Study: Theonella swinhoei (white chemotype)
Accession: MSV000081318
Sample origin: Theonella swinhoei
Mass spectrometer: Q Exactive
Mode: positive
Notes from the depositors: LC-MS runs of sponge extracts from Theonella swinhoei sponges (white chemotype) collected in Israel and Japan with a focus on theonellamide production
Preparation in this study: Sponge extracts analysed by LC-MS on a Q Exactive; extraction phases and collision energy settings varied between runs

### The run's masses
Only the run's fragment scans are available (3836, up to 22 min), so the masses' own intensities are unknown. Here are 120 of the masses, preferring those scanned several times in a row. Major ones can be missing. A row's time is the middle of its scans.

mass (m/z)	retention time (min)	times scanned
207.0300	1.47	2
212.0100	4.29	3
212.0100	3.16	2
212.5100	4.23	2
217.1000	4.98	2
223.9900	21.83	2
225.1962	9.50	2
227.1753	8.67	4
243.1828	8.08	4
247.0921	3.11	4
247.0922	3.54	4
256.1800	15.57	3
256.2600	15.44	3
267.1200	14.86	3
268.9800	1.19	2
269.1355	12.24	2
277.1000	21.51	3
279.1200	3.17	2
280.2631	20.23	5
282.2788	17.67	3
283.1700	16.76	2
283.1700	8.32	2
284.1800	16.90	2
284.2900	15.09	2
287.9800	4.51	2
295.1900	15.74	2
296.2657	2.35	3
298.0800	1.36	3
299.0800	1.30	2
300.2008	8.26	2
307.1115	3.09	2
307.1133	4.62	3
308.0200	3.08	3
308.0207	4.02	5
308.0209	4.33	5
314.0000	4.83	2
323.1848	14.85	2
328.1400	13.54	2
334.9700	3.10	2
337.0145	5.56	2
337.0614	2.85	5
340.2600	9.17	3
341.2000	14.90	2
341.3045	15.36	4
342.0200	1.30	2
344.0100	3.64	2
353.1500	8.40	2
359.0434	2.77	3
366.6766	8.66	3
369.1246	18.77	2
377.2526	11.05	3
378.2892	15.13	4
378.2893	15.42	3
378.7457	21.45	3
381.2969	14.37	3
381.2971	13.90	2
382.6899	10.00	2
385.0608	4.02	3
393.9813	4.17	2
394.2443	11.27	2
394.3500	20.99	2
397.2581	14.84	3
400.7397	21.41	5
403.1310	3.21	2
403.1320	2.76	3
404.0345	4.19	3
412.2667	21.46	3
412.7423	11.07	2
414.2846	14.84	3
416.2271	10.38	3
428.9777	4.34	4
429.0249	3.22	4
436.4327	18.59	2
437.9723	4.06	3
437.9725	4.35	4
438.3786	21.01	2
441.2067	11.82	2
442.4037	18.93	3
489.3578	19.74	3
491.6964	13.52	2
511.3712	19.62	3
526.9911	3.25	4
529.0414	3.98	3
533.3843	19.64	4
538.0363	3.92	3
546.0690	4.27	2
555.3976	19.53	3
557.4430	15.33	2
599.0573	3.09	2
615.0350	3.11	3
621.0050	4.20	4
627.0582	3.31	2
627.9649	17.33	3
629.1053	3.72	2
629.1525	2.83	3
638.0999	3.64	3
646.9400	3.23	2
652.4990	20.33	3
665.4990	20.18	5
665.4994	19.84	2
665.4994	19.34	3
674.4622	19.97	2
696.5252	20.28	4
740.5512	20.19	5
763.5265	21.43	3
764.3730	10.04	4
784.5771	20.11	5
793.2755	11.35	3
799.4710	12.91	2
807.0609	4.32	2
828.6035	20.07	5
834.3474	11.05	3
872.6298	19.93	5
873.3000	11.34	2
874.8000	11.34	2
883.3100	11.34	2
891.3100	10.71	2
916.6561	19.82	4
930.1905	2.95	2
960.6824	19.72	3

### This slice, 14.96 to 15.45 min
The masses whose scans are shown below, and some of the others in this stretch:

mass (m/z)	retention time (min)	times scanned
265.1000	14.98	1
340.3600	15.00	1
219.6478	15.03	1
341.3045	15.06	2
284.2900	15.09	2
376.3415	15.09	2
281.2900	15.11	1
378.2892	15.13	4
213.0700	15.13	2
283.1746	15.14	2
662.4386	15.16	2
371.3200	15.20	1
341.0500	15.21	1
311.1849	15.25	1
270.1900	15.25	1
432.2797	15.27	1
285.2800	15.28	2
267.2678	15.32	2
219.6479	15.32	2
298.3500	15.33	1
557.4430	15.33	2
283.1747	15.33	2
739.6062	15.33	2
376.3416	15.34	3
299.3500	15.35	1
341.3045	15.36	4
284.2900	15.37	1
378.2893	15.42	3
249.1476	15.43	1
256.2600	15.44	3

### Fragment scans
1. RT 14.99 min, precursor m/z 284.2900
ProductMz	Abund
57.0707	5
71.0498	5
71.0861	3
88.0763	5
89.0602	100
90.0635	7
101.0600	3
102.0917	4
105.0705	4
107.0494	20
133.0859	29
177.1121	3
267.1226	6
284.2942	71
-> No formula scored well. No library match.

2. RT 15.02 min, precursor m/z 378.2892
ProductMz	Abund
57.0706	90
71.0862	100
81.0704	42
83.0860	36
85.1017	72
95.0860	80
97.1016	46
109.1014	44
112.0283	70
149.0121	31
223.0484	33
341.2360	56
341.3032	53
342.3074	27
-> Fragments with one fitting formula: 109.1014 C8H13+, 97.1016 C7H13+, 95.0860 C7H11+, 85.1017 C6H13+, 83.0860 C6H11+, 81.0704 C6H9+, 71.0862 C5H11+, 57.0706 C4H9+. No formula scored well. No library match.

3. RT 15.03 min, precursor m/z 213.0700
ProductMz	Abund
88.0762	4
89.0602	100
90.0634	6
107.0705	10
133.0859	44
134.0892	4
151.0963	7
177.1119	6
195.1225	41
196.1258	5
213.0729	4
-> No formula scored well. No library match.

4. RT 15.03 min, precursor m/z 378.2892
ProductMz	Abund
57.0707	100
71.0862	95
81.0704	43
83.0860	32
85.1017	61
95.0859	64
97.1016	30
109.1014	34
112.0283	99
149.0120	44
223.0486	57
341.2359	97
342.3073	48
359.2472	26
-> Fragments with one fitting formula: 109.1014 C8H13+, 97.1016 C7H13+, 95.0859 C7H11+, 85.1017 C6H13+, 83.0860 C6H11+, 81.0704 C6H9+, 71.0862 C5H11+. No formula scored well. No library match.

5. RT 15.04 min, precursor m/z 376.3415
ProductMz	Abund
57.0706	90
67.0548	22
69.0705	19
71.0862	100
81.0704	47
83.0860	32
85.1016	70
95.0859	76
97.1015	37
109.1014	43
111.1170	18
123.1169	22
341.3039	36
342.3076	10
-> [M+NH4]+ of C21H42O4. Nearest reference: MG 18:0; the fit is partial.
Peaks: 71.0862 = C5H11+; 81.0704 = C6H9+; 83.0860 = C6H11+; 85.1016 = C6H13+; 95.0859 = C7H11+; 97.1015 = C7H13+; 109.1014 = C8H13+; 111.1170 = C8H15+; 123.1169 = C9H15+

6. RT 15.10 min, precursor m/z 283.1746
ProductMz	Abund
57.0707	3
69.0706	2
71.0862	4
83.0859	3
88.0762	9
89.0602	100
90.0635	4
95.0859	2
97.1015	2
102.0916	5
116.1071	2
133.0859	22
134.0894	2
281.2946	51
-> Likely Hexaethylene glycol, OCCOCCOCCOCCOCCOCCO (C12H26O7, [M+H]+). Estimated probability 0.79.
Candidates for C12H26O7 [M+H]+, with the chance of each: Hexaethylene glycol, OCCOCCOCCOCCOCCOCCO, p=0.79; something else, p=0.21
Peaks: 89.0602 = C4H9O2+ from *CCOCCO; 133.0859 = C6H13O3+ from *CCOCCOCCO

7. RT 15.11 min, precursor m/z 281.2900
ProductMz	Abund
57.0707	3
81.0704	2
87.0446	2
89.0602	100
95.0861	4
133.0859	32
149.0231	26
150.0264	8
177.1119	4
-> No formula scored well. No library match.

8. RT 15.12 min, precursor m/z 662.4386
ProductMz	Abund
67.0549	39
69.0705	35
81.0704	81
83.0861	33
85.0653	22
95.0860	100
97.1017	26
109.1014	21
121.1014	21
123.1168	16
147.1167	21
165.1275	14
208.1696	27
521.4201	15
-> Likely formula C34H64NO9P ([M+H]+, ion C34H65NO9P+). Estimated probability 0.71.
Peaks: 67.0549 = C5H7+; 69.0705 = C5H9+; 81.0704 = C6H9+; 83.0861 = C6H11+; 85.0653 = C5H9O+; 95.0860 = C7H11+; 97.1017 = C7H13+; 109.1014 = C8H13+; 121.1014 = C9H13+; 123.1168 = C9H15+; 147.1167 = C11H15+; 165.1275 = C11H17O+; 208.1696 = C13H22NO+

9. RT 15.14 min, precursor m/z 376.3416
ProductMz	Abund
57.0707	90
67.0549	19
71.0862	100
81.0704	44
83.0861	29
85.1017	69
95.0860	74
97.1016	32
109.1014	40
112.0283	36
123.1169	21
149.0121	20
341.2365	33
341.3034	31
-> Probably MG 18:0, C21H42O4, as [M+NH4]+. Estimated probability 0.84.
Peaks: 57.0707 = C4H9+; 67.0549 = C5H7+; 71.0862 = C5H11+; 81.0704 = C6H9+; 83.0861 = C6H11+; 85.1017 = C6H13+; 95.0860 = C7H11+; 97.1016 = C7H13+; 109.1014 = C8H13+; 123.1169 = C9H15+

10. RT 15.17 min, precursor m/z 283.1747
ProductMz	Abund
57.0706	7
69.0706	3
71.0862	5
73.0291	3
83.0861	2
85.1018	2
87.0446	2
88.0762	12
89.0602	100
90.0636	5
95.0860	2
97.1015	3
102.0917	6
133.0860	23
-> Likely Hexaethylene glycol, OCCOCCOCCOCCOCCOCCO (C12H26O7, [M+H]+). Estimated probability 0.81.
Candidates for C12H26O7 [M+H]+, with the chance of each: Hexaethylene glycol, OCCOCCOCCOCCOCCOCCO, p=0.81; something else, p=0.19
Peaks: 57.0706 = C4H9+; 71.0862 = C5H11+; 89.0602 = C4H9O2+ from *CCOCCO; 133.0860 = C6H13O3+ from *CCOCCOCCO

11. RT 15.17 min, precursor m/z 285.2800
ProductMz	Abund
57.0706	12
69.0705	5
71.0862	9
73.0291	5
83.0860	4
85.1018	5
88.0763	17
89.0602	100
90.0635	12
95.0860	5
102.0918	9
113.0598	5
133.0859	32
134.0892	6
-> Fragments with one fitting formula: 89.0602 C4H9O2+, 85.1018 C6H13+, 71.0862 C5H11+, 69.0705 C5H9+, 57.0706 C4H9+. Commonly read as 89.0602 (polyethylene glycol unit), though other structures fit. No formula scored well. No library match.

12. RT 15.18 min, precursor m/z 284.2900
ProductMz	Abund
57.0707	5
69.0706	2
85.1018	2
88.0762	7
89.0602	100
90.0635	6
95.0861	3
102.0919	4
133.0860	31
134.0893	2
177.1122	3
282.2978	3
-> No formula scored well. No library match.

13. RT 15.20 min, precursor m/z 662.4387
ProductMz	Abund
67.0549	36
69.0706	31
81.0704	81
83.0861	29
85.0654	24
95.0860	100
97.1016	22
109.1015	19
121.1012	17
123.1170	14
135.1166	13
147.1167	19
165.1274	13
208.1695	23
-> Likely formula C34H64NO9P ([M+H]+, ion C34H65NO9P+). Estimated probability 0.71.
Peaks: 67.0549 = C5H7+; 69.0706 = C5H9+; 81.0704 = C6H9+; 83.0861 = C6H11+; 85.0654 = C5H9O+; 95.0860 = C7H11+; 97.1016 = C7H13+; 109.1015 = C8H13+; 121.1012 = C9H13+; 123.1170 = C9H15+; 135.1166 = C10H15+; 147.1167 = C11H15+; 165.1274 = C11H17O+; 208.1695 = C13H22NO+

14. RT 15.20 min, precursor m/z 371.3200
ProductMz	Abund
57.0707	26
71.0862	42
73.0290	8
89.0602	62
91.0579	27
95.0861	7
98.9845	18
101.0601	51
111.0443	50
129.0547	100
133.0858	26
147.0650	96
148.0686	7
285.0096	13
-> Fragments with one fitting formula: 129.0547 C6H9O3+, 111.0443 C6H7O2+, 101.0601 C5H9O2+, 95.0861 C7H11+, 89.0602 C4H9O2+, 73.0290 C3H5O2+, 71.0862 C5H11+. Commonly read as 89.0602 (polyethylene glycol unit), though other structures fit. No formula scored well. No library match.

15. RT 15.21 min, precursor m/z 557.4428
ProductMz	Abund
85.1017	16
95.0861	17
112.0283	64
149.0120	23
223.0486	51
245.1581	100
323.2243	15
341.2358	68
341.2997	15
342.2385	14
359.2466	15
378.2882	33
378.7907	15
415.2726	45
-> Fragments with one fitting formula: 95.0861 C7H11+, 85.1017 C6H13+. No formula scored well. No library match.

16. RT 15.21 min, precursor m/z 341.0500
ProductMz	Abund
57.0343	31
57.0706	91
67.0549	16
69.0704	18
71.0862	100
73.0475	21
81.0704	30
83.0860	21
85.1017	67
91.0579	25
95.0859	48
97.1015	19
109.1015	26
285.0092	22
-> Fragments with one fitting formula: 109.1015 C8H13+, 97.1015 C7H13+, 95.0859 C7H11+, 85.1017 C6H13+, 83.0860 C6H11+, 81.0704 C6H9+, 71.0862 C5H11+, 69.0704 C5H9+, 67.0549 C5H7+, 57.0343 C3H5O+. No formula scored well. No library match.

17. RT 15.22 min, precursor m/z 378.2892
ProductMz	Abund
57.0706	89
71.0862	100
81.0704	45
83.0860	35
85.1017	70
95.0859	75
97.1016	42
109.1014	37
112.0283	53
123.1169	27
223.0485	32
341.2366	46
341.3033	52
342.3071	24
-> Fragments with one fitting formula: 123.1169 C9H15+, 109.1014 C8H13+, 97.1016 C7H13+, 95.0859 C7H11+, 85.1017 C6H13+, 83.0860 C6H11+, 81.0704 C6H9+, 71.0862 C5H11+. No formula scored well. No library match.

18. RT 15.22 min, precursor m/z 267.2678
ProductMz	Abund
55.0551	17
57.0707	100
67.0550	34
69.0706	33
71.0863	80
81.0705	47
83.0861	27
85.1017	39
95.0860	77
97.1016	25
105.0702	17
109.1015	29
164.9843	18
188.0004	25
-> Ion formula C18H35O+; adduct and structure open. Estimated probability 1.00. Likely class: Fatty Acyls.
Peaks: 55.0551 = C4H7+; 57.0707 = C4H9+; 67.0550 = C5H7+; 69.0706 = C5H9+; 71.0863 = C5H11+; 81.0705 = C6H9+; 83.0861 = C6H11+; 85.1017 = C6H13+; 95.0860 = C7H11+; 97.1016 = C7H13+; 109.1015 = C8H13+

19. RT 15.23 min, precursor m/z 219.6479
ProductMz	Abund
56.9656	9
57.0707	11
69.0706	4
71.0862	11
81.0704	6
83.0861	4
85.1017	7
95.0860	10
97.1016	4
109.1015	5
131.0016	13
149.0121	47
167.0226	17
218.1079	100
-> No formula scored well. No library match.

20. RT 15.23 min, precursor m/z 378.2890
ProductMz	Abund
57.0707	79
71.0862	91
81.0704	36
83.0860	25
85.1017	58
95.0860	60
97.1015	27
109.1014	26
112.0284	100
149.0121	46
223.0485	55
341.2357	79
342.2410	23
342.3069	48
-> Fragments with one fitting formula: 109.1014 C8H13+, 97.1015 C7H13+, 95.0860 C7H11+, 85.1017 C6H13+, 83.0860 C6H11+, 81.0704 C6H9+, 71.0862 C5H11+. No formula scored well. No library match.

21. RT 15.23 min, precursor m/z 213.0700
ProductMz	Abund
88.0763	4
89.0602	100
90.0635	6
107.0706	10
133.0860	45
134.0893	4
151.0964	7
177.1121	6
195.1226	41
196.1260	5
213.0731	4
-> No formula scored well. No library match.

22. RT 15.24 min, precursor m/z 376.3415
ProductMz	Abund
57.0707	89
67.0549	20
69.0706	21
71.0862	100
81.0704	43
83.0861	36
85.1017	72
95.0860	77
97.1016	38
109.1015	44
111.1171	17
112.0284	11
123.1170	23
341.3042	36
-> A weak lead: MG 18:0, C21H42O4, [M+NH4]+. Estimated probability 0.51.
Peaks: 57.0707 = C4H9+; 67.0549 = C5H7+; 69.0706 = C5H9+; 71.0862 = C5H11+; 81.0704 = C6H9+; 83.0861 = C6H11+; 85.1017 = C6H13+; 95.0860 = C7H11+; 97.1016 = C7H13+; 109.1015 = C8H13+; 111.1171 = C8H15+; 123.1170 = C9H15+

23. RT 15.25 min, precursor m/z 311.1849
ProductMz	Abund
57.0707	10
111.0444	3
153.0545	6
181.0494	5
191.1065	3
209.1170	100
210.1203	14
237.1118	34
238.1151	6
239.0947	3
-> Likely formula C17H26O5 ([M+H]+, ion C17H27O5+). Estimated probability 0.88.
Peaks: 57.0707 = C4H9+; 153.0545 = C8H9O3+; 181.0494 = C9H9O4+; 209.1170 = C12H17O3+

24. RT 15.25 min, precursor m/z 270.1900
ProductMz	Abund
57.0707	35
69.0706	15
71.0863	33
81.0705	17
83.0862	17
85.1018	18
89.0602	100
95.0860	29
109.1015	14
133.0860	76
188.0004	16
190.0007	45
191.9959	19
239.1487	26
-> Tentatively 2,5,8,11,14-Pentaoxahexadecan-16-ol, COCCOCCOCCOCCOCCO or a related isomer (C11H24O6, [M+NH4]+). Estimated probability 0.58.
Candidates for C11H24O6 [M+NH4]+, with the chance of each: 2,5,8,11,14-Pentaoxahexadecan-16-ol, COCCOCCOCCOCCOCCO, p=0.38; something else, p=0.62
Peaks: 57.0707 = C4H9+; 69.0706 = C5H9+; 71.0863 = C5H11+; 81.0705 = C6H9+; 83.0862 = C6H11+; 85.1018 = C6H13+; 89.0602 = C4H9O2+; 95.0860 = C7H11+; 109.1015 = C8H13+; 133.0860 = C6H13O3+

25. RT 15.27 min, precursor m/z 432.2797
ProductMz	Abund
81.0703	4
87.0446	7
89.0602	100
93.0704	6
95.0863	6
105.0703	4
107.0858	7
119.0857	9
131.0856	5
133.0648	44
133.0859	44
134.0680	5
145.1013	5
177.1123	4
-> Likely Nonaethylene glycol, OCCOCCOCCOCCOCCOCCOCCOCCOCCO (C18H38O10, [M+NH4]+). Estimated probability 0.71.
Candidates for C18H38O10 [M+NH4]+, with the chance of each: Nonaethylene glycol, OCCOCCOCCOCCOCCOCCOCCOCCOCCO, p=0.71; something else, p=0.29
Peaks: 81.0703 = C6H9+; 87.0446 = C4H7O2+; 89.0602 = C4H9O2+ from *CCOCCO; 93.0704 = C7H9+; 95.0863 = C7H11+; 105.0703 = C8H9+; 107.0858 = C8H11+; 119.0857 = C9H11+; 131.0856 = C10H11+; 133.0648 = C9H9O+; 133.0859 = C6H13O3+ from *CCOCCOCCO; 145.1013 = C11H13+; 177.1123 = C8H17O4+ from *CCOCCOCCOCCO

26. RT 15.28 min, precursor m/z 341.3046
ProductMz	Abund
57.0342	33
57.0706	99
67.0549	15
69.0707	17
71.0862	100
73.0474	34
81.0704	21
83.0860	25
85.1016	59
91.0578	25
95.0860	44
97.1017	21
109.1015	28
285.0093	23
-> Probably MG 18:0, C21H42O4, as [M+H-H2O]+. Estimated probability 0.80.
Peaks: 57.0342 = C3H5O+; 57.0706 = C4H9+; 67.0549 = C5H7+; 69.0707 = C5H9+; 71.0862 = C5H11+; 81.0704 = C6H9+; 83.0860 = C6H11+; 85.1016 = C6H13+; 95.0860 = C7H11+; 97.1017 = C7H13+; 109.1015 = C8H13+

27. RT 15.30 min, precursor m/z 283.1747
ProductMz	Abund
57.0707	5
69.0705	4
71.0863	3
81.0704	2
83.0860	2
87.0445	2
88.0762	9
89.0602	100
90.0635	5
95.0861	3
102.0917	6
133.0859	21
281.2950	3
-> Likely Hexaethylene glycol, OCCOCCOCCOCCOCCOCCO (C12H26O7, [M+H]+). Estimated probability 0.82.
Candidates for C12H26O7 [M+H]+, with the chance of each: Hexaethylene glycol, OCCOCCOCCOCCOCCOCCO, p=0.82; something else, p=0.18
Peaks: 57.0707 = C4H9+; 89.0602 = C4H9O2+ from *CCOCCO; 133.0859 = C6H13O3+ from *CCOCCOCCO

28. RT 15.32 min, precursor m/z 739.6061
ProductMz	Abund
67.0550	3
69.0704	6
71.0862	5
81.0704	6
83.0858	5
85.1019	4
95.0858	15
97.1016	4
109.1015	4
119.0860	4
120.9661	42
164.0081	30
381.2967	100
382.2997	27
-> Ion formula C42H84NaO8+; adduct and structure open.

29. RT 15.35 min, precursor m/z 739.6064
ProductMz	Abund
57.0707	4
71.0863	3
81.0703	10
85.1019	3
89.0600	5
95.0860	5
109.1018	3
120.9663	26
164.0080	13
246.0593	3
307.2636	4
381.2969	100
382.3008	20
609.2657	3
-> Ion formula C42H84NaO8+; adduct and structure open.

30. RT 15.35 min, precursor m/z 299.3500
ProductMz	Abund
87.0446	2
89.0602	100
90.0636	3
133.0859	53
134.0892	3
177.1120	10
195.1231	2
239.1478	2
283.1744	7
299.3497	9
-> Fragments with one fitting formula: 89.0602 C4H9O2+. Commonly read as 89.0602 (polyethylene glycol unit), though other structures fit. No formula scored well. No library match.

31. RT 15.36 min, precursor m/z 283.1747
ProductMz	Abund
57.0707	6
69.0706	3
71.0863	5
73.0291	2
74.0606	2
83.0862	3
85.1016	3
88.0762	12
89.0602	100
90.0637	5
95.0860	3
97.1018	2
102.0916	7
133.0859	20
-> Likely Hexaethylene glycol, OCCOCCOCCOCCOCCOCCO (C12H26O7, [M+H]+). Estimated probability 0.81. Likely class: Organooxygen compounds.
Candidates for C12H26O7 [M+H]+, with the chance of each: Hexaethylene glycol, OCCOCCOCCOCCOCCOCCO, p=0.81; something else, p=0.19
Peaks: 57.0707 = C4H9+; 71.0863 = C5H11+; 89.0602 = C4H9O2+ from *CCOCCO; 133.0859 = C6H13O3+ from *CCOCCOCCO

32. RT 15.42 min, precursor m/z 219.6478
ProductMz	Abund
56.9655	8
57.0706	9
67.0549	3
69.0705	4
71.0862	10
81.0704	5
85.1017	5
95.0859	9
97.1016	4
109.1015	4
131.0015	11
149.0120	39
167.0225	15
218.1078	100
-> No formula scored well. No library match.

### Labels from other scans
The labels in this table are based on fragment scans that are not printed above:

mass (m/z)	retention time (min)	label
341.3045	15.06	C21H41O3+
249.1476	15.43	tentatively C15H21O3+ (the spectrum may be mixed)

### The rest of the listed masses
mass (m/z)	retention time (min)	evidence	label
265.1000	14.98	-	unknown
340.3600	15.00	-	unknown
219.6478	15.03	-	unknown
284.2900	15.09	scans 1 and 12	unknown
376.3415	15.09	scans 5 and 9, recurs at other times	likely MG 18:0, C21H42O4 [M+NH4]+ (perhaps background, or a peak's tail)
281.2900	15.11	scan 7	unknown
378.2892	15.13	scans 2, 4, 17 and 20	unknown
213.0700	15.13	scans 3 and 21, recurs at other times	unknown (perhaps background, or a peak's tail)
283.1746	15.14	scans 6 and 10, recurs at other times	likely Hexaethylene glycol, C12H26O7 [M+H]+, usually a lab contaminant (perhaps background, or a peak's tail)
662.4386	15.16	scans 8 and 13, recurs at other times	probably C34H64NO9P [M+H]+ (perhaps background, or a peak's tail)
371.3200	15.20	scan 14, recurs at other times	unknown (perhaps background, or a peak's tail)
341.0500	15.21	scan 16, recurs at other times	unknown (perhaps background, or a peak's tail)
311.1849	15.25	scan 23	probably C17H26O5 [M+H]+
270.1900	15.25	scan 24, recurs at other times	tentatively 2,5,8,11,14-Pentaoxahexadecan-16-ol or an isomer, C11H24O6 [M+NH4]+, usually a lab contaminant (perhaps background, or a peak's tail)
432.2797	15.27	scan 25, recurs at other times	likely Nonaethylene glycol, C18H38O10 [M+NH4]+, usually a lab contaminant (perhaps background, or a peak's tail)
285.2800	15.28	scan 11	unknown
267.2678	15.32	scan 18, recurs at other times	C18H35O+ (perhaps background, or a peak's tail)
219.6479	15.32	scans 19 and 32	unknown
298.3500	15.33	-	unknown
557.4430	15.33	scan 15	unknown
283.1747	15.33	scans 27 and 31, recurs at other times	likely Hexaethylene glycol, C12H26O7 [M+H]+, usually a lab contaminant (perhaps background, or a peak's tail)
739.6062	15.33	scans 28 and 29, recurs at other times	probably C42H84NaO8+ (perhaps background, or a peak's tail)
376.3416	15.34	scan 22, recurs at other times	tentatively MG 18:0, C21H42O4 [M+NH4]+ (perhaps background, or a peak's tail)
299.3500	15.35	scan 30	unknown
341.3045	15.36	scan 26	likely MG 18:0, C21H42O4 [M+H-H2O]+
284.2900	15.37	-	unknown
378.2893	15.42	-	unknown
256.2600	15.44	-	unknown